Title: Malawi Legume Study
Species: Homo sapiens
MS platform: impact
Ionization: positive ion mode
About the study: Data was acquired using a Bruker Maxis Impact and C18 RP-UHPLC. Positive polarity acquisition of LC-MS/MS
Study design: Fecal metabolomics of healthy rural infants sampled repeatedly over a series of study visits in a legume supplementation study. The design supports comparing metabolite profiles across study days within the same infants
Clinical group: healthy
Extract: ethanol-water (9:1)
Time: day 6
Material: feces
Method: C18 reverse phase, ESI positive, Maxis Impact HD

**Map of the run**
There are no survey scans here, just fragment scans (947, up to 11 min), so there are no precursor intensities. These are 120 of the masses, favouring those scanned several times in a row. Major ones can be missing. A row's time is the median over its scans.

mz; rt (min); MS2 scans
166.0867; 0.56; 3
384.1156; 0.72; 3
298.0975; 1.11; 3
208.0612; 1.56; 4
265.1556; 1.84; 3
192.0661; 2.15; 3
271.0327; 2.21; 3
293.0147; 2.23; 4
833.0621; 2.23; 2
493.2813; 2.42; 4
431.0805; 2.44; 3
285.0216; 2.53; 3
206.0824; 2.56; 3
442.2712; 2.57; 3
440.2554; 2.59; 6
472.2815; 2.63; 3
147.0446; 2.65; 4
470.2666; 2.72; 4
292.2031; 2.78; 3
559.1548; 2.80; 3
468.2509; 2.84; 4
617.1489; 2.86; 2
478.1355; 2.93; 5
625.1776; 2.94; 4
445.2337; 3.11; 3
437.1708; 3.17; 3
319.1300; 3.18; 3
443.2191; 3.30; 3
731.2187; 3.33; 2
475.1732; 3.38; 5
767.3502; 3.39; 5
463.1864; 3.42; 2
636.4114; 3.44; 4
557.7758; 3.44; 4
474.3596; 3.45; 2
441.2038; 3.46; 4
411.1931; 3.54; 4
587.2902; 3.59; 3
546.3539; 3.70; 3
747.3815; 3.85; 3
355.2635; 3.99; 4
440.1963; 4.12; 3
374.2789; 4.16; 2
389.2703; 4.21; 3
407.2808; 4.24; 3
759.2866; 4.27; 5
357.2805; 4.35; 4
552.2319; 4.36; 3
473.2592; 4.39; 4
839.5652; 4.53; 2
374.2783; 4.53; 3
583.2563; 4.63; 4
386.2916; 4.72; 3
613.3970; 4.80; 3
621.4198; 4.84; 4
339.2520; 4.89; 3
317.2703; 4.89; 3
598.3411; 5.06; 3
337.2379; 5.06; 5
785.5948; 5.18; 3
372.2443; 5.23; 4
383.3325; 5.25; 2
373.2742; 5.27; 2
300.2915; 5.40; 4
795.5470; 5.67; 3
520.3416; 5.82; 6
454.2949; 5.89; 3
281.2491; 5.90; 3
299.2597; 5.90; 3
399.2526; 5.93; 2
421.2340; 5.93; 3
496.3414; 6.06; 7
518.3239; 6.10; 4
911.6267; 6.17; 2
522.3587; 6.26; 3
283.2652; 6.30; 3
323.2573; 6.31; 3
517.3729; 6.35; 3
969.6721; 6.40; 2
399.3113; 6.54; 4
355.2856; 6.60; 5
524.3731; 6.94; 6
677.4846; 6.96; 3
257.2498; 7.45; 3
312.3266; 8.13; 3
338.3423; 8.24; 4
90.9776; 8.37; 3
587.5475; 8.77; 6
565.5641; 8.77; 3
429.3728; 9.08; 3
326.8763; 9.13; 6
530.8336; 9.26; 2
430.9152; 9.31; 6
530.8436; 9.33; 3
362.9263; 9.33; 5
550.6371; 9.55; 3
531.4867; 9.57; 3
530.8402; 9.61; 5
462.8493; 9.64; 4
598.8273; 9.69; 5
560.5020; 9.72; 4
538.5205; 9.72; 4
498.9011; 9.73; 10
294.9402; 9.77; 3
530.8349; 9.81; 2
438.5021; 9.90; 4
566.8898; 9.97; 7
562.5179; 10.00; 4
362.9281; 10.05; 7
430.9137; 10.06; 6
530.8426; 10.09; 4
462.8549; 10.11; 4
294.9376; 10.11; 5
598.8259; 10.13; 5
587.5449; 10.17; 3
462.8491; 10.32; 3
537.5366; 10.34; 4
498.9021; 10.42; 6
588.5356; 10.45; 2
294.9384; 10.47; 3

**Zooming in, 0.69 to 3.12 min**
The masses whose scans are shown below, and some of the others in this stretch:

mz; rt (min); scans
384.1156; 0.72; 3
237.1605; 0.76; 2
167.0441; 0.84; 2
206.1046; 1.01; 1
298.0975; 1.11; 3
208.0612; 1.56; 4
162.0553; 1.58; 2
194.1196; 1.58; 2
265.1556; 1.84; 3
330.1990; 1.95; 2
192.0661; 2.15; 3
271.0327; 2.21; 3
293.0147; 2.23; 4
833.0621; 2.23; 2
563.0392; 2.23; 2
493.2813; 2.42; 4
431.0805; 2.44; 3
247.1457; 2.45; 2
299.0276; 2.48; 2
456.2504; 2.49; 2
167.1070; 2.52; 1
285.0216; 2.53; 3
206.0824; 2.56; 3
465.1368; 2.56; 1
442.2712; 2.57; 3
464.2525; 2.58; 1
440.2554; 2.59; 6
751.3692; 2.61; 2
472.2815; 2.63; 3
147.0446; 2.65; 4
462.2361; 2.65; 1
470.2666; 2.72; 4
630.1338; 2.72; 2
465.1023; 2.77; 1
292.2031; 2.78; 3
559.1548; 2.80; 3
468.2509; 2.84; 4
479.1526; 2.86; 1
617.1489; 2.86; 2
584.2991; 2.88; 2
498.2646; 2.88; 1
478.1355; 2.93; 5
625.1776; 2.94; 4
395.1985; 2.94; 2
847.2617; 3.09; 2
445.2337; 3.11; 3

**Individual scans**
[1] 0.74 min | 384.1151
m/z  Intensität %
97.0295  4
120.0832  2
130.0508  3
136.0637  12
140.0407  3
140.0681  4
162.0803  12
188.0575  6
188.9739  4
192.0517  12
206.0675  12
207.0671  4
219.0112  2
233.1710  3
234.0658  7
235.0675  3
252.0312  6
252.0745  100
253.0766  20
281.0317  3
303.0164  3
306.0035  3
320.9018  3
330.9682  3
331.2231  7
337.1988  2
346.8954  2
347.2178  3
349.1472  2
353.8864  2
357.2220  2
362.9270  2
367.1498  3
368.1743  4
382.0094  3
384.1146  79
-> Tentative: S-N6-succinyladenosine (C14H17N5O8, [M+H]+), c1(NC(CC(=O)O)C(=O)O)ncnc2c1ncn2C1OC(CO)C(O)C1O, or a close isomer.
Assigned peaks: 384.1146: C14H18N5O8+ (precursor) | 188.0575: C8H6N5O+ | 97.0295: C5H5O2+

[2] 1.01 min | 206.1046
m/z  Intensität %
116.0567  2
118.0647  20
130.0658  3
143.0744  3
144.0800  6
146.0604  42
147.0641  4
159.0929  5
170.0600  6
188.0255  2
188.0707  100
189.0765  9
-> Level 4: C9H12N5O+.

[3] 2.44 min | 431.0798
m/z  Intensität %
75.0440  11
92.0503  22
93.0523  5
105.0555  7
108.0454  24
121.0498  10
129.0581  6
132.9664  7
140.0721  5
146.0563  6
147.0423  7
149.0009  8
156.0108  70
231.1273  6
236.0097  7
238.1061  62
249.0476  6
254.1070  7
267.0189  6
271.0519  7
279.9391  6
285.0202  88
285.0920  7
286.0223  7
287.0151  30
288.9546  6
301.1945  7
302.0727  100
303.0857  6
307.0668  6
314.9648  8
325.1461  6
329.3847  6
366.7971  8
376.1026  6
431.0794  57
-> C16H20ClN4O6S+; most likely C16H19ClN4O6S as [M+H]+. No structure assigned.
Assigned peaks: 431.0794: C16H20ClN4O6S+ (precursor) | 303.0857: C11H16ClN4O4+ | 302.0727: C12H17ClN3O2S+ | 156.0108: C6H6NO2S+ | 147.0423: C4H8ClN4+ | 146.0563: C4H8N3O3+ | 108.0454: C6H6NO+ | 105.0555: C4H9O3+ | 92.0503: C6H6N+ | 75.0440: C3H7O2+

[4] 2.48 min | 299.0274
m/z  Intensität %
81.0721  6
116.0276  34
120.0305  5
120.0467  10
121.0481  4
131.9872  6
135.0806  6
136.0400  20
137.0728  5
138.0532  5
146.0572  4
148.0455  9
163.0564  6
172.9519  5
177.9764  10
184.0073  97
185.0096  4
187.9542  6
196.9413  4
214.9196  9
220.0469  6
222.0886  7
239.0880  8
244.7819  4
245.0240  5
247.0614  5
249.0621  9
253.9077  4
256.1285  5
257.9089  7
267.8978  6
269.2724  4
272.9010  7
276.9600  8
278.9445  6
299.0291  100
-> C10H11N4O3S2+; most likely C10H10N4O3S2 as [M+H]+. No structure assigned.
Assigned peaks: 299.0291: C10H11N4O3S2+ (precursor) | 184.0073: C7H6NO3S+ | 146.0572: C4H8N3O3+ | 136.0400: C7H6NO2+ | 116.0276: C3H6N3S+
Structure candidates for C10H10N4O3S2 [M+H]+, most likely first: Cc1nnc(NS(=O)(=O)c2ccc(NC=O)cc2)s1 (in silico): 0.15 | 4-[(5-methyl-1,3,4-thiadiazol-2-yl)sulfamoyl]benzamide, Cc1nnc(NS(=O)(=O)c2ccc(C(N)=O)cc2)s1: 0.05 | none of these: 0.80

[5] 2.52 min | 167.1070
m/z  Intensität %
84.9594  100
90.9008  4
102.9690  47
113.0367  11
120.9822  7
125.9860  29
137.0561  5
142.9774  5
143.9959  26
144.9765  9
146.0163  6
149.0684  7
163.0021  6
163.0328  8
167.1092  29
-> Best ion formula, uncertain: C10H15O2+. Some main peaks are unassigned, so the spectrum may be mixed.

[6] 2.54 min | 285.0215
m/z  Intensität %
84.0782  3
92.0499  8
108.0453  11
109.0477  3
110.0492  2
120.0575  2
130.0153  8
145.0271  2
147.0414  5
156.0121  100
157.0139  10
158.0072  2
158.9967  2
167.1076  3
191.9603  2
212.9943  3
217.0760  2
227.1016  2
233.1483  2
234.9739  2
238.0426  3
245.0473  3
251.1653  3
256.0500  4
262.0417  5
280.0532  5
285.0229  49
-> Tentatively Sulfachloropyridazine, Nc1ccc(S(=O)(=O)Nc2ccc(Cl)nn2)cc1 (C10H9ClN4O2S, [M+H]+). A better scan would help confirm this.
Assigned peaks: 285.0229: C10H10ClN4O2S+ (precursor) | 156.0121: C6H6NO2S+ | 108.0453: C6H6NO+ | 92.0499: C6H6N+
Structure candidates for C10H9ClN4O2S [M+H]+, most likely first: Sulfachloropyridazine, Nc1ccc(S(=O)(=O)Nc2ccc(Cl)nn2)cc1: 0.52 | Sulfaclozine, Nc1ccc(S(=O)(=O)Nc2cncc(Cl)n2)cc1: 0.33 | none of these: 0.15

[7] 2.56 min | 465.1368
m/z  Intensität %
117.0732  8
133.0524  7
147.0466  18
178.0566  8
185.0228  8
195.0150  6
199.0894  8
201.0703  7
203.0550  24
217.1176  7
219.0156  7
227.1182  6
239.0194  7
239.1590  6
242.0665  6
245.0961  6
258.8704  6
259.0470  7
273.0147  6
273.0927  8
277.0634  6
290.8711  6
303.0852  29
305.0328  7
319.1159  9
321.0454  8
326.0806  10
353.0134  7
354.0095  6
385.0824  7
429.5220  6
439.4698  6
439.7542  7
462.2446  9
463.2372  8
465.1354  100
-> Best ion formula, uncertain: C20H26NaO11+. A better scan would help confirm this.

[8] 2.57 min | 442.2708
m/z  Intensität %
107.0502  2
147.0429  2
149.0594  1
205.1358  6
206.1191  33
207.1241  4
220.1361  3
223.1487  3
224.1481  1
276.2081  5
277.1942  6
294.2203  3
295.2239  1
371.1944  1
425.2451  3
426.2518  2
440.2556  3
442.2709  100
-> C25H36N3O4+; most likely C25H35N3O4 as [M+H]+. No structure assigned.
Assigned peaks: 442.2709: C25H36N3O4+ (precursor) | 425.2451: C25H33N2O4+ loss of NH3 | 294.2203: C21H28N+ | 277.1942: C21H25+ | 276.2081: C16H26N3O+ | 223.1487: C17H19+ | 206.1191: C12H16NO2+ | 107.0502: C7H7O+
Structure candidates for C25H35N3O4 [M+H]+, most likely first: NCCCCN(CCCNC(=O)CCc1ccc(O)cc1)C(=O)CCc1ccc(O)cc1 (in silico): 0.11 | O=C(CCc1ccc(O)cc1)NCCCCNCCCNC(=O)CCc1ccc(O)cc1 (in silico): 0.05 | none of these: 0.84

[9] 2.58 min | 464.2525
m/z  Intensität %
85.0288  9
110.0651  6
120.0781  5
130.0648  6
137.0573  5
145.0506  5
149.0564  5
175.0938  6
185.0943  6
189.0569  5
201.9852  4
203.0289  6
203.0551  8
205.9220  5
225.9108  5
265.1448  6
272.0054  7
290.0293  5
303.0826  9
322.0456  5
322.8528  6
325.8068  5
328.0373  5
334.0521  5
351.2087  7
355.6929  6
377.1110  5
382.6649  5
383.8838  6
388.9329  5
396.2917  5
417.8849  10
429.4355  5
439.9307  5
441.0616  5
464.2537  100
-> Elutes with scan 8, and the two masses fit one molecule, C25H35N3O4, as [M+H]+ there and [M+Na]+ here. So this ion is probably C25H35N3NaO4+.

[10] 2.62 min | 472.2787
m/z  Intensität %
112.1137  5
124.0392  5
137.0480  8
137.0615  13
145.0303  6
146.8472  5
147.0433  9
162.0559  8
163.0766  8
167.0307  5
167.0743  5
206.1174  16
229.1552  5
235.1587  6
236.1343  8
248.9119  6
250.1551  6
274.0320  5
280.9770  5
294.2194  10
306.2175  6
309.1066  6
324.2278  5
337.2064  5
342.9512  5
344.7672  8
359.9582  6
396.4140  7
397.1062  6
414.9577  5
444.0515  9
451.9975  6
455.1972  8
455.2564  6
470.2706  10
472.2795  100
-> Best ion formula, uncertain: C26H38N3O5+. A better scan would help confirm this.

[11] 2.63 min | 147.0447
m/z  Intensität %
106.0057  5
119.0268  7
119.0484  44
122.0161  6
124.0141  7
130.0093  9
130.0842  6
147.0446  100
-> Best ion formula, uncertain: C9H7O2+. A better scan would help confirm this.
Assigned peaks: 147.0446: C9H7O2+ (precursor) | 119.0484: C8H7O+ loss of CO

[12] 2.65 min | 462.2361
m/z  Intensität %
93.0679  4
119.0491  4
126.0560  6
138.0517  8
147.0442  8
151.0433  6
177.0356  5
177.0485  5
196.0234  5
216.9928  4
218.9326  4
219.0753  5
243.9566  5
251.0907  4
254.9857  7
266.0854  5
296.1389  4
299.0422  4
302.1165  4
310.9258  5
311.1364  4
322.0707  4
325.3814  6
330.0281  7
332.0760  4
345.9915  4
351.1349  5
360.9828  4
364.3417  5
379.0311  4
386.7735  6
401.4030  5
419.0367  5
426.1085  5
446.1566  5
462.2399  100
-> Best ion formula, uncertain: C25H33N3NaO4+. This ion alone may not settle the call.

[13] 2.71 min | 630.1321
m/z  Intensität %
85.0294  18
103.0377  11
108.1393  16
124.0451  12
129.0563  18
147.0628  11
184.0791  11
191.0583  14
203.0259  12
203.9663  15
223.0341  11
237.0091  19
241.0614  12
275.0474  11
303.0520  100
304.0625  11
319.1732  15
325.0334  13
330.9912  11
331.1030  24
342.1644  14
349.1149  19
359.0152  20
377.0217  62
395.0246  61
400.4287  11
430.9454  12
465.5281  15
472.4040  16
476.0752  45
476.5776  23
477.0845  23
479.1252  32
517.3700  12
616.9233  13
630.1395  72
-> Fragments with one fitting formula: 103.0377 C4H7O3+, 85.0294 C4H5O2+.

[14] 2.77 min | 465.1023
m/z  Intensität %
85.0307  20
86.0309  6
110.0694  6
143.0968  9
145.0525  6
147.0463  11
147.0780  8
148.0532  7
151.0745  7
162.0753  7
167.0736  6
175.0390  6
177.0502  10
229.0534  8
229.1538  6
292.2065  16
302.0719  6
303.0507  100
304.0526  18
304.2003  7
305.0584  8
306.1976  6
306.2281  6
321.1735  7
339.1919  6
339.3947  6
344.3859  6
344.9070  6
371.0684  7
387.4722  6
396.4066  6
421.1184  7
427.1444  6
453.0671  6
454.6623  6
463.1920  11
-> The ion is C21H21O12+.
Assigned peaks: 303.0507: C15H11O7+ | 175.0390: C10H7O3+ | 151.0745: C9H11O2+

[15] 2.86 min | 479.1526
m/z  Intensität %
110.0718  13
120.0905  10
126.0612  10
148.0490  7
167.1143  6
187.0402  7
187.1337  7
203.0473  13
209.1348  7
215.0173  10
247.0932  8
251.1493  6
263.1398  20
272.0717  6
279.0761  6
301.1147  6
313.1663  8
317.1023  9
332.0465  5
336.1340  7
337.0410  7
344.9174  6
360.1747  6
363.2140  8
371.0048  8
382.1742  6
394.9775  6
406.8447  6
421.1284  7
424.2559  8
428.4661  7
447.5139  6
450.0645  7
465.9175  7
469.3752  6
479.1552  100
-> Best ion formula, uncertain: C21H28NaO11+.

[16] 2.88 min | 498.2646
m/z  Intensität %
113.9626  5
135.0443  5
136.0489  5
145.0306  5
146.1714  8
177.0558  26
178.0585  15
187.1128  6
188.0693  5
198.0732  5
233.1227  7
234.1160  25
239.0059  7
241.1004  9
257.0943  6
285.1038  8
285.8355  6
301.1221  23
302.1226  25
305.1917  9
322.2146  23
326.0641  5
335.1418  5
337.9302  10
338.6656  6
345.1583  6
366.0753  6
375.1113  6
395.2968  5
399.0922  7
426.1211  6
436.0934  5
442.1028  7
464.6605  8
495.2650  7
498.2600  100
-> The ion is C27H36N3O6+. A better scan would help confirm this.

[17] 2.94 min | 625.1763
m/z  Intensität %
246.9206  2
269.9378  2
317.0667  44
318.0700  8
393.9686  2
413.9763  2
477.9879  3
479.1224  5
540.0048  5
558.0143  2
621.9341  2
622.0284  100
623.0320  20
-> The ion is C28H33O16+. Some main peaks are unassigned, so the spectrum may be mixed.

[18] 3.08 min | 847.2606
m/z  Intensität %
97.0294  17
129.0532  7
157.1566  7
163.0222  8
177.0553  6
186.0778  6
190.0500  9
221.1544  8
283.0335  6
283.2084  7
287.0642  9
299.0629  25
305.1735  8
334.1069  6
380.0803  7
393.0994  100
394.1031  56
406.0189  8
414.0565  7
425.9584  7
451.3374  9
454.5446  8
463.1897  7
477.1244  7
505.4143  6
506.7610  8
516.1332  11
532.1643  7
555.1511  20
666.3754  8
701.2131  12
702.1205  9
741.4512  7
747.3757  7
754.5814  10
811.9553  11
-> Best ion formula, uncertain: C38H48NaO20+. A better scan would help confirm this.
Assigned peaks: 701.2131: C34H37O16+ | 299.0629: C9H15O11+ | 221.1544: C14H21O2+ | 177.0553: C10H9O3+ | 163.0222: C3H8NaO6+ | 129.0532: C4H10NaO3+ | 97.0294: C5H5O2+

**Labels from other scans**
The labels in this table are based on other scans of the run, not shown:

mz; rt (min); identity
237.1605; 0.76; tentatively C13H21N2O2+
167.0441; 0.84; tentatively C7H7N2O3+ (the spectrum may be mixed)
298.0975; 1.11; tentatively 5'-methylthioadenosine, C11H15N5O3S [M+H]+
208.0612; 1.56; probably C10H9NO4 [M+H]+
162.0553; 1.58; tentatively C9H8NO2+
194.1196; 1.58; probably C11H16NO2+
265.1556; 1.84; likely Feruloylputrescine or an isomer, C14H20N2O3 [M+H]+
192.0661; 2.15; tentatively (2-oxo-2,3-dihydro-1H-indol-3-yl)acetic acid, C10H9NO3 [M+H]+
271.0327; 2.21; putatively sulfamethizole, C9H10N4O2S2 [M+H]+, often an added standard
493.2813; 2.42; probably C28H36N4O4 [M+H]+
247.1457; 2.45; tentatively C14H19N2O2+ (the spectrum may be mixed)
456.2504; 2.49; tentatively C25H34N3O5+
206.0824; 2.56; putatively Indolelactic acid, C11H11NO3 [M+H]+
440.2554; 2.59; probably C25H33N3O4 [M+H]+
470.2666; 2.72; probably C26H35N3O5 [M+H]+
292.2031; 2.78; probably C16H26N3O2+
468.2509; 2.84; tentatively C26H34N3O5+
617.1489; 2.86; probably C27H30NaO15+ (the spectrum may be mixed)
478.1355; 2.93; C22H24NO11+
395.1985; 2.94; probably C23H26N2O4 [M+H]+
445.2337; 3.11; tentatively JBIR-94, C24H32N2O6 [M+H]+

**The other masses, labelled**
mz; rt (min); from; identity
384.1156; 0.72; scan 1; tentatively S-N6-succinyladenosine or an isomer, C14H17N5O8 [M+H]+
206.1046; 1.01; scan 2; C9H12N5O+
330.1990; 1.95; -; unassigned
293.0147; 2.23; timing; probably [M+Na]+ of the molecule that gives 271.0327 (putatively sulfamethizole), often an added standard
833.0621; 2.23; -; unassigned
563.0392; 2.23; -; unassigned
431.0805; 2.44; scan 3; probably C16H19ClN4O6S [M+H]+
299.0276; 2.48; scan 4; probably C10H10N4O3S2 [M+H]+
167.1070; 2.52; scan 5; tentatively C10H15O2+ (the spectrum may be mixed)
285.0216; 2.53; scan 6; tentatively Sulfachloropyridazine, C10H9ClN4O2S [M+H]+, often an added standard
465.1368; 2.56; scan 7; tentatively C20H26NaO11+
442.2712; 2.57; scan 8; probably C25H35N3O4 [M+H]+
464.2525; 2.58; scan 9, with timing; probably [M+Na]+ of the molecule that gives 442.2712 (C25H35N3O4)
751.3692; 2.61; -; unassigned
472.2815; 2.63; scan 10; tentatively C26H38N3O5+
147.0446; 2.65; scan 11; tentatively C9H7O2+
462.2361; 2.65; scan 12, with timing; probably [M+Na]+ of the molecule that gives 440.2554 (C25H33N3O4)
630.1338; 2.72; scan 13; unassigned
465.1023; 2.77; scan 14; C21H21O12+
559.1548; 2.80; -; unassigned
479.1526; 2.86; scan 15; tentatively C21H28NaO11+
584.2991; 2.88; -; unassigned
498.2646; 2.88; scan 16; probably C27H36N3O6+
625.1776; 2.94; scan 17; probably C28H33O16+ (the spectrum may be mixed)
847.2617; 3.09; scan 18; tentatively C38H48NaO20+

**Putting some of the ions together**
- At 2.21 min, 2 masses probably come from one molecule, putatively sulfamethizole (C9H10N4O2S2), often an added standard: 271.0327 [M+H]+ and 293.0147 [M+Na]+.
- At 2.57 min, 2 masses probably come from one molecule, C25H35N3O4: 442.2712 [M+H]+ and 464.2525 [M+Na]+.
- At 2.59 min, 2 masses probably come from one molecule, C25H33N3O4: 440.2554 [M+H]+ and 462.2361 [M+Na]+.